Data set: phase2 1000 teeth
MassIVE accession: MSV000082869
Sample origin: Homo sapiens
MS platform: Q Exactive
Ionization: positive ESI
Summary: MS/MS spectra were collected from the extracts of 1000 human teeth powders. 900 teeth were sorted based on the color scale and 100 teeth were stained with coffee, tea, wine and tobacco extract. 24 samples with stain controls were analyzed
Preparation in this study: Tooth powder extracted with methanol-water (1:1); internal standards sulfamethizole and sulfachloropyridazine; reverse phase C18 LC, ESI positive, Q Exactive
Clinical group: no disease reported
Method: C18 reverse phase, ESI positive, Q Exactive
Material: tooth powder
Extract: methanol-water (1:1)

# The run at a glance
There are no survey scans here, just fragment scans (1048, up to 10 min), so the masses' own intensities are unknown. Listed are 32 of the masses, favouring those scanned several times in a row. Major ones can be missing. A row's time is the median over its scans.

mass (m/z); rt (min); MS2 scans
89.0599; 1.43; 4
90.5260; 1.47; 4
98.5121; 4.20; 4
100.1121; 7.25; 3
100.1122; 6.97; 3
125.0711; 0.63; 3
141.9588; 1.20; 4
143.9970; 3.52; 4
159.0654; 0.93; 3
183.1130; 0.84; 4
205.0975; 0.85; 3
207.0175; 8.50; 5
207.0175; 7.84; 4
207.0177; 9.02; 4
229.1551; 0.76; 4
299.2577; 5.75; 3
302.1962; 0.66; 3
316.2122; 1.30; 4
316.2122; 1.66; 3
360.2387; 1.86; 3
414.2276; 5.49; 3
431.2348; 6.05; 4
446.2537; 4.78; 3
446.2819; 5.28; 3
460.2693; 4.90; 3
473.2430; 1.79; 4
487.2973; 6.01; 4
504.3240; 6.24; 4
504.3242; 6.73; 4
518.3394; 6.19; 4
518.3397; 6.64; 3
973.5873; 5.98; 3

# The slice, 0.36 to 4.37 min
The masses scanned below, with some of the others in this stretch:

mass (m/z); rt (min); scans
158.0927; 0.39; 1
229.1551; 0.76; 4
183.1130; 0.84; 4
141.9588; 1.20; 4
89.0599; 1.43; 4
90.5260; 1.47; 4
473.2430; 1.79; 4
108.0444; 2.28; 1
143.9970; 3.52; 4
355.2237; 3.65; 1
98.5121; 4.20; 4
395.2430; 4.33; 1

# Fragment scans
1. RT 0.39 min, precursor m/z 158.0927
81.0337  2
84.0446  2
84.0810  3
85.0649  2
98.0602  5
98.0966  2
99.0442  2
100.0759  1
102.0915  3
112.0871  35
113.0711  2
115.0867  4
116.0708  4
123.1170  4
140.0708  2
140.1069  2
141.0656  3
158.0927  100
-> C6H12N3O2+; most likely C6H11N3O2 as [M+H]+. No structure assigned.
Structure candidates for C6H11N3O2 [M+H]+, most likely first: 0.39 2-amino-5-(cyanoamino)pentanoic acid, N#CNCCCC(N)C(=O)O; 0.10 NC1=NCCCC(C(=O)O)N1; 0.51 none of these
Peaks: 81.0337 C5H5O+ (loss of CH7N3O); 84.0446 C4H6NO+ (loss of C2H6N2O); 84.0810 C5H10N+ (loss of CH2N2O2); 85.0649 C5H9O+ (loss of CH3N3O); 98.0602 C5H8NO+ (loss of CH4N2O); 99.0442 C5H7O2+ (loss of CH5N3); 102.0915 C5H12NO+ (loss of CN2O); 112.0871 C5H10N3+ (loss of CH2O2); 113.0711 C5H9N2O+ (loss of CH3NO); 115.0867 C5H11N2O+ (loss of HNCO); 116.0708 C5H10NO2+ (loss of CH2N2); 141.0656 C6H9N2O2+ (loss of NH3); 158.0927 C6H12N3O2+ precursor

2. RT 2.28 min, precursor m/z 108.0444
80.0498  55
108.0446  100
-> Composition C6H6NO+; not identified further. May be an in-source fragment.
Peaks: 80.0498 C5H6N+ (loss of CO); 108.0446 C6H6NO+ precursor

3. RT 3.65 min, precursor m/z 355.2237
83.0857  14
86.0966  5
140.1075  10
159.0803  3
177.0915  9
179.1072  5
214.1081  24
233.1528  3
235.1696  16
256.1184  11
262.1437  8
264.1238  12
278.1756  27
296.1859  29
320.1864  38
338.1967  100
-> Composition C18H31N2O5+; not identified further.
Peaks: 83.0857 C6H11+; 86.0966 C5H12N+; 140.1075 C8H14NO+; 177.0915 C11H13O2+ (loss of C7H18N2O3); 179.1072 C11H15O2+ (loss of C7H16N2O3); 214.1081 C10H16NO4+ (loss of C8H15NO); 235.1696 C15H23O2+ (loss of C3H8N2O3); 256.1184 C12H18NO5+ (loss of C6H13N); 262.1437 C15H20NO3+; 278.1756 C16H24NO3+ (loss of C2H7NO2); 296.1859 C16H26NO4+ (loss of C2H5NO); 320.1864 C18H26NO4+ (loss of H2O + NH3); 338.1967 C18H28NO5+ (loss of NH3)

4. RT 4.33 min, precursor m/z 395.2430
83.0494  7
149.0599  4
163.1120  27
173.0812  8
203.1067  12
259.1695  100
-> C22H35O6+; most likely C22H34O6 as [M+H]+. No structure assigned.
Structure candidates for C22H34O6 [M+H]+, most likely first: 0.21 CC(C)(C)c1cc(C=CC(=O)OCC(CO)(CO)CO)cc(C(C)(C)C)c1O (in silico); 0.79 none of these
Peaks: 83.0494 C5H7O+; 149.0599 C9H9O2+; 163.1120 C11H15O+; 173.0812 C8H13O4+; 203.1067 C13H15O2+ (loss of C9H20O4); 259.1695 C17H23O2+ (loss of C5H12O4)

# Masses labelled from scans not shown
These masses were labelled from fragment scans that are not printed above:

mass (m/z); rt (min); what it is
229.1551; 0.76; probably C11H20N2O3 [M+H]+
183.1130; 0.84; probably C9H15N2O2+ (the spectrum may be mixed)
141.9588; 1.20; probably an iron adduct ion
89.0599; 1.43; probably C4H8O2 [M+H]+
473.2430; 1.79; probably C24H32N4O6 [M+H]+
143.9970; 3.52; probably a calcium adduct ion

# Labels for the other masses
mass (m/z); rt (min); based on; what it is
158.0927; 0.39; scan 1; probably C6H11N3O2 [M+H]+
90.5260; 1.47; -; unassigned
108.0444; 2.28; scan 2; C6H6NO+
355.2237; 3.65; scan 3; C18H31N2O5+
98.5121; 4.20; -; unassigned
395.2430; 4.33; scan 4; probably C22H34O6 [M+H]+